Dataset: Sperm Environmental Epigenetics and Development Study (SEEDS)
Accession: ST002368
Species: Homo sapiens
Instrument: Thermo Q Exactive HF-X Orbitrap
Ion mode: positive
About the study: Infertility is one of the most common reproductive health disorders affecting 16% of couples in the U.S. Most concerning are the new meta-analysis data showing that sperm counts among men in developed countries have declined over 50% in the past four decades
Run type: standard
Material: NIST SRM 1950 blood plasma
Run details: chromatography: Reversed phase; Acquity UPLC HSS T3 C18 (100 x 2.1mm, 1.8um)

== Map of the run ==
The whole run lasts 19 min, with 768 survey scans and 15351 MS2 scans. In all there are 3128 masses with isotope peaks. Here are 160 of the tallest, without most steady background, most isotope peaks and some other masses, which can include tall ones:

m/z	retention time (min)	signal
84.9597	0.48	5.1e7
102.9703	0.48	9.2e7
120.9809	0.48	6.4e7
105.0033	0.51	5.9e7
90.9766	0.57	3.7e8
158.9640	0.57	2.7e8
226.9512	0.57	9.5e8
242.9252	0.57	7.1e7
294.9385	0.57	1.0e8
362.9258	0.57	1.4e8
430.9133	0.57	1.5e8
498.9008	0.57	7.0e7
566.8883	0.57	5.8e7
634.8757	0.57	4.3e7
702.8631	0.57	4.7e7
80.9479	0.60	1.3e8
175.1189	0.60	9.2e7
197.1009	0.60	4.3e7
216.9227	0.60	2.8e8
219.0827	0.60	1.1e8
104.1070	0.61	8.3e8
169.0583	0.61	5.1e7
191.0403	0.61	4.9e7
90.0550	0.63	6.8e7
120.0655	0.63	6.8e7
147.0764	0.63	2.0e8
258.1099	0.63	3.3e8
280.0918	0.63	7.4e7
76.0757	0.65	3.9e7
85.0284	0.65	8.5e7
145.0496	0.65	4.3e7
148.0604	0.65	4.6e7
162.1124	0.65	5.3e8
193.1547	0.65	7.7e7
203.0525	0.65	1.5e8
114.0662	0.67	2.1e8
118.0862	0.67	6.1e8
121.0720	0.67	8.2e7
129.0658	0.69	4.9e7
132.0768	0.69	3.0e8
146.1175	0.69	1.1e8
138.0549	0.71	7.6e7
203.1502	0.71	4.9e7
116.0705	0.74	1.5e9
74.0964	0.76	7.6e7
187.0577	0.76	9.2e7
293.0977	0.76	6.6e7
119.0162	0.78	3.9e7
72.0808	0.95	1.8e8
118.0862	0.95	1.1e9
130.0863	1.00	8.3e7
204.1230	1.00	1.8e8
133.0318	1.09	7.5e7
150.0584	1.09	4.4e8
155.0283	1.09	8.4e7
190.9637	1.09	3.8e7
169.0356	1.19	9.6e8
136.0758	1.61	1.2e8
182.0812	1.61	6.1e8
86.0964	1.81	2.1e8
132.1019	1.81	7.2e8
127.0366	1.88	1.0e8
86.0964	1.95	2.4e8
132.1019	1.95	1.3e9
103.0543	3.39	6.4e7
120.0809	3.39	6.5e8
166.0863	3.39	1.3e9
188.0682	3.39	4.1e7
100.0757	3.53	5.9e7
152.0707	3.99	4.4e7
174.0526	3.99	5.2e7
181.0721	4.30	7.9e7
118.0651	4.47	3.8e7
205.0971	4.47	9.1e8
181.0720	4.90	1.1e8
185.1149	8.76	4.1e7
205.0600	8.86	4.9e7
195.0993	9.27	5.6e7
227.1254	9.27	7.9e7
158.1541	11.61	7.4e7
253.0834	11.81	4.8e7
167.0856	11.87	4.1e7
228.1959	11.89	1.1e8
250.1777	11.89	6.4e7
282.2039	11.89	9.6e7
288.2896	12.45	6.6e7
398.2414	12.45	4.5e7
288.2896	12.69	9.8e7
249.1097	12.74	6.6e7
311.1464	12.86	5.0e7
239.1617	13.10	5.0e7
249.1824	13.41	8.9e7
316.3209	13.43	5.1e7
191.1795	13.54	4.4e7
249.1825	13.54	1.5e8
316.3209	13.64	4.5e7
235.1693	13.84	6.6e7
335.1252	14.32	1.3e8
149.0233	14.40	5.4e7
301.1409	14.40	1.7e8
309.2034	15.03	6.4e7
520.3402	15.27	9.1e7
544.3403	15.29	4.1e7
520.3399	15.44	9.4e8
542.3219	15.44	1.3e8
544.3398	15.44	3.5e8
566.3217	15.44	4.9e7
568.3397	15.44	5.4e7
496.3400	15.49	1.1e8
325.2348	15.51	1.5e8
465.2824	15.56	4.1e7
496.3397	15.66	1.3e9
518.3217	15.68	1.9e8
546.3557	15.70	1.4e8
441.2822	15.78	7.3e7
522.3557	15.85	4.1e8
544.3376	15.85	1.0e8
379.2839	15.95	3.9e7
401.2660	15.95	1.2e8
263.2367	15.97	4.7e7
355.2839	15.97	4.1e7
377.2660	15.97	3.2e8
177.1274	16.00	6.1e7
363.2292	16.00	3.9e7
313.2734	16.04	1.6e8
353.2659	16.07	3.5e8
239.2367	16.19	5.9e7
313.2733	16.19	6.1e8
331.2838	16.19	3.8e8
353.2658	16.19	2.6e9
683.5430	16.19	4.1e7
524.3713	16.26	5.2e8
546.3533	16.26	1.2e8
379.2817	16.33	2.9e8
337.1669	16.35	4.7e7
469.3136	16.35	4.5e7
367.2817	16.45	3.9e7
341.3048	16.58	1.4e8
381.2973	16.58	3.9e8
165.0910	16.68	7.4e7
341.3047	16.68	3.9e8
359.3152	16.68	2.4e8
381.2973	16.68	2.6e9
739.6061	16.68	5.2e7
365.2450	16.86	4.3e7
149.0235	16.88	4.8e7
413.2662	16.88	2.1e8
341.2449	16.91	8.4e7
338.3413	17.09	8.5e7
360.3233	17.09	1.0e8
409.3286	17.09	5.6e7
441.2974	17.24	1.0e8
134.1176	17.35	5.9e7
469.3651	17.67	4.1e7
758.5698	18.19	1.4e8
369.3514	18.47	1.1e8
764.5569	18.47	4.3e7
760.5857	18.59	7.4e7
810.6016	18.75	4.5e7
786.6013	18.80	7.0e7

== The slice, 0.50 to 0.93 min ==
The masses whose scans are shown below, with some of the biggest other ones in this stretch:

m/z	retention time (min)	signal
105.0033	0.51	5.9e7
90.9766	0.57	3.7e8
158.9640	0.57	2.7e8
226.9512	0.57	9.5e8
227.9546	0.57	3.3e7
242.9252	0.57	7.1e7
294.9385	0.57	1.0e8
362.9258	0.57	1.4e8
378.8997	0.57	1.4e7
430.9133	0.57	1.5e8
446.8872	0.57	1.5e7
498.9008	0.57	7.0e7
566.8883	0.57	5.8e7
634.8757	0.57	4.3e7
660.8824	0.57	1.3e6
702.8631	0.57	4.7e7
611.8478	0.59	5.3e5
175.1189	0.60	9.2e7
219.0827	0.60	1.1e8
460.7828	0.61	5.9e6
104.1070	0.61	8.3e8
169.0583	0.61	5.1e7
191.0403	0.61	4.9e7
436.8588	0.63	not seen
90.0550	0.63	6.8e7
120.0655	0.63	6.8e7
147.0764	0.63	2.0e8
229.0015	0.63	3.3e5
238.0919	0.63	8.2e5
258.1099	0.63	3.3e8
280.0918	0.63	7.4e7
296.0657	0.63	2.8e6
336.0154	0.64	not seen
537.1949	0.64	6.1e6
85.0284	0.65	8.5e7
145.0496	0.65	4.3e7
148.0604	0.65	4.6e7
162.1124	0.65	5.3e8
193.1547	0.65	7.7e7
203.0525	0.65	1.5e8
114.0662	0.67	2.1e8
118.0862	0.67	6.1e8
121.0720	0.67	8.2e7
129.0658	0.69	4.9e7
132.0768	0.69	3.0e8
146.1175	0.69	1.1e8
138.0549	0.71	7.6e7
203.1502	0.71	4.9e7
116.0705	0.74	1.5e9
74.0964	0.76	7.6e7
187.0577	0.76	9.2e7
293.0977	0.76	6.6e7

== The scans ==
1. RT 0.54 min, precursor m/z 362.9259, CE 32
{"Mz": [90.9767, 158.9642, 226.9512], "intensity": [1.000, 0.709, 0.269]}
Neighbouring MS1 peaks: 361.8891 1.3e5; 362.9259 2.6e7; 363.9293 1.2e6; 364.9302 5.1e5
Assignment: Reads as salt cluster ion.

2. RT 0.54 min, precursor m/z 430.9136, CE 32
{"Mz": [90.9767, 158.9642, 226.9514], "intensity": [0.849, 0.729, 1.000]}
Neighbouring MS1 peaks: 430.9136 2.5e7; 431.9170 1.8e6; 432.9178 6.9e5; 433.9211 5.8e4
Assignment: Reads as salt cluster ion.

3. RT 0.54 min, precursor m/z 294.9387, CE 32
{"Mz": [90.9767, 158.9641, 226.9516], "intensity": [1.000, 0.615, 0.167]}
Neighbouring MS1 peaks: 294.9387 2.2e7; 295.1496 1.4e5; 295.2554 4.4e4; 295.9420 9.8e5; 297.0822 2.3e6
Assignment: Reads as salt cluster ion.

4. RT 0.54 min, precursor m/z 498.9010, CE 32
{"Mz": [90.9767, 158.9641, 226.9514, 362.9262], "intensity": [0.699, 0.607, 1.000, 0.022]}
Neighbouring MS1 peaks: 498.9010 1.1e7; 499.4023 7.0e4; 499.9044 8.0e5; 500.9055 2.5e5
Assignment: Reads as salt cluster ion.

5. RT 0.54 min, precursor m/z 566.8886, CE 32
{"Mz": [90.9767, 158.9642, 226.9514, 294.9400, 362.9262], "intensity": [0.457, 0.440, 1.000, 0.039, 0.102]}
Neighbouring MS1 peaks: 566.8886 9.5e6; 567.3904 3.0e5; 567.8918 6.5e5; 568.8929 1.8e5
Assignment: Reads as salt cluster ion.

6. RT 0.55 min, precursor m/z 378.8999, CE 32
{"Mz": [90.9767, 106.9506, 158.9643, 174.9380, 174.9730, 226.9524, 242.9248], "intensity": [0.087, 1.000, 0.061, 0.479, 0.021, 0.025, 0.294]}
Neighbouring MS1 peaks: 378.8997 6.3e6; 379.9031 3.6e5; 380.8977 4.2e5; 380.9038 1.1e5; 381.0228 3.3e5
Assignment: Reads as inorganic or metal-containing ion.

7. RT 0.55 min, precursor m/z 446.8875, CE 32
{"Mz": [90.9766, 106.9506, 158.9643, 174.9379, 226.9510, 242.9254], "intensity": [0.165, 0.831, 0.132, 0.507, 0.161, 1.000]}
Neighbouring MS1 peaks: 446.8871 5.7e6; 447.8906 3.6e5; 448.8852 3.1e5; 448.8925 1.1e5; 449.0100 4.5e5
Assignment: Reads as inorganic or metal-containing ion.

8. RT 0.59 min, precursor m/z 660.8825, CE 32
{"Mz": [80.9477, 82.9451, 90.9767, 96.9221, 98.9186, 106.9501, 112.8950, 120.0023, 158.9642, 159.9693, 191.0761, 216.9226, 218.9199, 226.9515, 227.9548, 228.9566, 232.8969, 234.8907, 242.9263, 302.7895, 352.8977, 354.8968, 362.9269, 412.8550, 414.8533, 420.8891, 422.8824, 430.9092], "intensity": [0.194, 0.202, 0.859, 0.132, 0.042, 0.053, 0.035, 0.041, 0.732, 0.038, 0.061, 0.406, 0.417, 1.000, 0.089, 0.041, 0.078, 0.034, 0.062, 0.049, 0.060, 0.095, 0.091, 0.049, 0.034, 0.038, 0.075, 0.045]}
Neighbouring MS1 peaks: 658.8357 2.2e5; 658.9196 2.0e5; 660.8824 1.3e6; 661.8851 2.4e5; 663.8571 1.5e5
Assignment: Reads as inorganic or metal-containing ion.

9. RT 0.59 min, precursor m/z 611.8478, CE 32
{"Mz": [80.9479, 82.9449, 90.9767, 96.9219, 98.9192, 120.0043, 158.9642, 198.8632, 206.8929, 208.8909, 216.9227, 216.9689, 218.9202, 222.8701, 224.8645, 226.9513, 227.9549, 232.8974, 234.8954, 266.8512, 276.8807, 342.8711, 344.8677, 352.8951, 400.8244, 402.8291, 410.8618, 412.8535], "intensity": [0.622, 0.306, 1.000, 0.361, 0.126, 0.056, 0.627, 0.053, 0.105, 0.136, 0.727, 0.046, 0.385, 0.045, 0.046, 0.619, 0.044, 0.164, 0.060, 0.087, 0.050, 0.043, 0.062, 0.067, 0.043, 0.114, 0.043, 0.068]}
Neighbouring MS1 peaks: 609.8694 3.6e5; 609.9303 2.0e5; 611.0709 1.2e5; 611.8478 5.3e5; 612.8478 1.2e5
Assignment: Reads as inorganic or metal-containing ion.

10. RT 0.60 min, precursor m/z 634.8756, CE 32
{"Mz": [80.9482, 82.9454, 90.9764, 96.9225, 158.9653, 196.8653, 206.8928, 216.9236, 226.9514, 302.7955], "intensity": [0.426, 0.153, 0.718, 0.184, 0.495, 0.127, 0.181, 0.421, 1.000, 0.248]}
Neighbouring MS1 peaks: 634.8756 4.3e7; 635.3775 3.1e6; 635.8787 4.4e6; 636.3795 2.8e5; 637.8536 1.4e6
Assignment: Reads as salt cluster ion.

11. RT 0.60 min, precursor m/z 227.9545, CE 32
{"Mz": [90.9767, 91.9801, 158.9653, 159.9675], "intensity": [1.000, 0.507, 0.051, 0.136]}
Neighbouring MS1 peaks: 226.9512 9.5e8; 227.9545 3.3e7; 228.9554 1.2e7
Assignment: Reads as inorganic or metal-containing ion.

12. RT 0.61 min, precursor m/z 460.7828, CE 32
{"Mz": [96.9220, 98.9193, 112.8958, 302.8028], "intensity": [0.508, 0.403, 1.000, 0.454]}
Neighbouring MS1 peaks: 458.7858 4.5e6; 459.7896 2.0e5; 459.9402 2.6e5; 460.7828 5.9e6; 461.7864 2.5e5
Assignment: Reads as inorganic or metal-containing ion.

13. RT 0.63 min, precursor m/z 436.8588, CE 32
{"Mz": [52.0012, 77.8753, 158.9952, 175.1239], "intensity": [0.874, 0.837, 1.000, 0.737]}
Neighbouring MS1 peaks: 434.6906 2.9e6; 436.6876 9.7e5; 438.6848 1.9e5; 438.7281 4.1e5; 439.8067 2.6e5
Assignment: Reads as inorganic or metal-containing ion. This scan alone may not settle the call.

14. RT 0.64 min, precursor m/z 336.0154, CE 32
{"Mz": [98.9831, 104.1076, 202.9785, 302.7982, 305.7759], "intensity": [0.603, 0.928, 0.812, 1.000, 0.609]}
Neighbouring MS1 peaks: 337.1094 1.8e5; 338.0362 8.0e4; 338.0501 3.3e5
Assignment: Reads as inorganic or metal-containing ion.

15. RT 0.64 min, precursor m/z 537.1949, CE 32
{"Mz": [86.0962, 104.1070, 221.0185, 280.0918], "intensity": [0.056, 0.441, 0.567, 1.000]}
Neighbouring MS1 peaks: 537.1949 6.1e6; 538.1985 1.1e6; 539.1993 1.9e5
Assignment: Ion formula C16H40N2NaO12P2+; adduct and structure open.
Annotated peaks: 86.0962: C5H12N+; 104.1070: C5H14NO+; 280.0918: C8H20NNaO6P+

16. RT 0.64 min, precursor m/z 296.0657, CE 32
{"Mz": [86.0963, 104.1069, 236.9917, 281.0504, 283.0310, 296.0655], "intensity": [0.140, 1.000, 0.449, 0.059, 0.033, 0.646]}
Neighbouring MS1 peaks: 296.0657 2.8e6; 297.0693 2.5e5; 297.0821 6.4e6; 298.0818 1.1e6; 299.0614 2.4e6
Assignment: [M+K]+ of C8H20NO6P, probably Glycero-3-phosphocholine, C[N+](C)(C)CCOP(=O)([O-])OCC(O)CO.
Annotated peaks: 86.0963: C5H12N+; 104.1069: C5H14NO+ choline; 236.9917: C5H11KO6P+; 296.0655: C8H20KNO6P+ precursor
Structure candidates for C8H20NO6P [M+K]+, most likely first: Glycero-3-phosphocholine, C[N+](C)(C)CCOP(=O)([O-])OCC(O)CO 87%; something else 13%

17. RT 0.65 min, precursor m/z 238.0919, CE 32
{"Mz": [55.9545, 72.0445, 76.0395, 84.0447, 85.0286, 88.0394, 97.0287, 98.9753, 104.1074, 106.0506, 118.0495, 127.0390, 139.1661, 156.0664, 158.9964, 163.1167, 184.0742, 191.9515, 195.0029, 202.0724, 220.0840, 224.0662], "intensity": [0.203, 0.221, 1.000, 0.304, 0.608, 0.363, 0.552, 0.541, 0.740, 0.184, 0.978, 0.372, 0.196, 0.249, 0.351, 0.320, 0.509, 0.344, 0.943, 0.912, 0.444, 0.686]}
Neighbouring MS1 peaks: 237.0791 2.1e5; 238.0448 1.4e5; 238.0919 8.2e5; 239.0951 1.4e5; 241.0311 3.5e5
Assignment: Neutral losses: C5H8O4 to 106.0506, C6H10O5 to 76.0395. Small ions: 118.0495 C4H8NO3+, 104.1074 C5H14NO+, 97.0287 C5H5O2+, 88.0394 C3H6NO2+, 85.0286 C4H5O2+, 84.0447 C4H6NO+, 76.0395 C2H6NO2+, 72.0445 C3H6NO+. Formula: undetermined. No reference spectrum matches.

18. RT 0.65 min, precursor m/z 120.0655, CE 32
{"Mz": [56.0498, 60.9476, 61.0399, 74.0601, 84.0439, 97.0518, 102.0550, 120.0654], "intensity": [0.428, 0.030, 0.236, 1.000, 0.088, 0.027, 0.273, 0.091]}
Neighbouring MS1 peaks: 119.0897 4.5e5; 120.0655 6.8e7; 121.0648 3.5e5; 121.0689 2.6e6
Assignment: C4H10NO3+; most likely C4H9NO3 as [M+H]+. No structure assigned.
Annotated peaks: 56.0498: C3H6N+; 74.0601: C3H8NO+; 84.0439: C4H6NO+; 102.0550: C4H8NO2+; 120.0654: C4H10NO3+ precursor
Structure candidates for C4H9NO3 [M+H]+, most likely first: threonine, CC(O)C(N)C(=O)O 16%; something else 84%

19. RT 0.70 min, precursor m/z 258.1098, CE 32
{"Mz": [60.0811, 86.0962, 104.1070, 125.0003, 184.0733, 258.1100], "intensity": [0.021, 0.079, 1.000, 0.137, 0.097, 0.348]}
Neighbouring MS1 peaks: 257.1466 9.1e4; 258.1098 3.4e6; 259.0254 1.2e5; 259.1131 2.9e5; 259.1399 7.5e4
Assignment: Elutes with scan 16, and the two masses fit one molecule, C8H20NO6P, as [M+K]+ there and [M+H]+ here. Neutral formula C8H20NO6P ([M+H]+); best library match Glycero-3-phosphocholine, SMILES C[N+](C)(C)CCOP(=O)([O-])OCC(O)CO.
Annotated peaks: 60.0811: C3H10N+; 86.0962: C5H12N+; 104.1070: C5H14NO+; 125.0003: C2H6O4P+; 184.0733: C5H15NO4P+; 258.1100: C8H21NO6P+ precursor

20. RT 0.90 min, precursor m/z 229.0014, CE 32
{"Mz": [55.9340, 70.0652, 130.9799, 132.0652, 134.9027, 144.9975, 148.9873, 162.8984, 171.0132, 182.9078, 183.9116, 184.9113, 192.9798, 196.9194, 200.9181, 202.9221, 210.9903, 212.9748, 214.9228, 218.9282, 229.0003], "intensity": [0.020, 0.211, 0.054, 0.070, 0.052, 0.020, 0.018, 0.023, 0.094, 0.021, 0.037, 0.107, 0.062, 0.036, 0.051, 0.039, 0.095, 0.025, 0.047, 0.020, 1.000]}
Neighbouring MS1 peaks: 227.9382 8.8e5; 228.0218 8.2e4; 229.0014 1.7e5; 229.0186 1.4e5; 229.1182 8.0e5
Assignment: Reads as inorganic or metal-containing ion. The spectrum may be mixed.

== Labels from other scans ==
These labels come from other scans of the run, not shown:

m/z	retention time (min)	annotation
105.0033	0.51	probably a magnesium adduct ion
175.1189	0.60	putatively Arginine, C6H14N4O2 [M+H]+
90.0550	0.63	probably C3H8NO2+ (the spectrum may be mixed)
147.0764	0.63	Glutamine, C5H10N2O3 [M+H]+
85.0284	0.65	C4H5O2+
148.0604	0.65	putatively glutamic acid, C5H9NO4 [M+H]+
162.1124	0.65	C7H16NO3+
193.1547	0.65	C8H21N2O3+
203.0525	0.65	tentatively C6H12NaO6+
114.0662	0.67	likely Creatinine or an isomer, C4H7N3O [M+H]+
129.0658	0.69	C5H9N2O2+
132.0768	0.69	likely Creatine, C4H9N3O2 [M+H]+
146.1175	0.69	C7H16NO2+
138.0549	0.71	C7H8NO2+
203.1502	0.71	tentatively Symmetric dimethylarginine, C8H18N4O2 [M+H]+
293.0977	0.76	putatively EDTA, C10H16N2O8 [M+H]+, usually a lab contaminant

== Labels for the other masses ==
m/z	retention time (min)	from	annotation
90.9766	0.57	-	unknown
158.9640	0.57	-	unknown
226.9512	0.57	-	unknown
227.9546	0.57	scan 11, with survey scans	probably an isotope peak of 226.9512
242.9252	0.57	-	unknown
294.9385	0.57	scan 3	probably a salt cluster ion
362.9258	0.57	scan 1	probably a salt cluster ion
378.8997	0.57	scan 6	probably an inorganic or metal-containing ion
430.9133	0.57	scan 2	probably a salt cluster ion
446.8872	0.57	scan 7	probably an inorganic or metal-containing ion
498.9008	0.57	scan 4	probably a salt cluster ion
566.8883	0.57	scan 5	probably a salt cluster ion
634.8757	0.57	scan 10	probably a salt cluster ion
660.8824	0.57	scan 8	probably an inorganic or metal-containing ion
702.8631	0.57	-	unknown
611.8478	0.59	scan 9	probably an inorganic or metal-containing ion
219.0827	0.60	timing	probably [M+2Na-H]+ of the molecule that gives 175.1189 (putatively Arginine)
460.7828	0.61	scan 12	probably an inorganic or metal-containing ion
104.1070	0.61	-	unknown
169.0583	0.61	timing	probably [M+Na]+ of the molecule that gives 147.0764 (Glutamine)
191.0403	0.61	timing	probably [M+2Na-H]+ of the molecule that gives 147.0764 (Glutamine)
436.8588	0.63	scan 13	probably an inorganic or metal-containing ion (not in the survey scan, so doubtful)
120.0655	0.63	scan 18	probably C4H9NO3 [M+H]+
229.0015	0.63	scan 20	probably an inorganic or metal-containing ion
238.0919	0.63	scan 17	unknown
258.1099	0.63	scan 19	putatively Glycero-3-phosphocholine, C8H20NO6P [M+H]+
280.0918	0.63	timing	probably [M+Na]+ of the molecule that gives 258.1099 (putatively Glycero-3-phosphocholine)
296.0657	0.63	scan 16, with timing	probably [M+K]+ of the molecule that gives 258.1099 (putatively Glycero-3-phosphocholine)
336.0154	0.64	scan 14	probably an inorganic or metal-containing ion (not in the survey scan, so doubtful)
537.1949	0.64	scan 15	C16H40N2NaO12P2+
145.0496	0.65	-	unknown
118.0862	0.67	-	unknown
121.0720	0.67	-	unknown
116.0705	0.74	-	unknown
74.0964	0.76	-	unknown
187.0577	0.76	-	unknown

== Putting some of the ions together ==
- At 0.60 min, 2 masses probably come from one molecule, putatively Arginine (C6H14N4O2): 175.1189 [M+H]+ and 219.0827 [M+2Na-H]+.
- At 0.63 min, 3 masses probably come from one molecule, putatively Glycero-3-phosphocholine (C8H20NO6P): 258.1099 [M+H]+, 280.0918 [M+Na]+ and 296.0657 [M+K]+.
- At 0.63 min, 3 masses probably come from one molecule, Glutamine (C5H10N2O3): 147.0764 [M+H]+, 169.0583 [M+Na]+ and 191.0403 [M+2Na-H]+.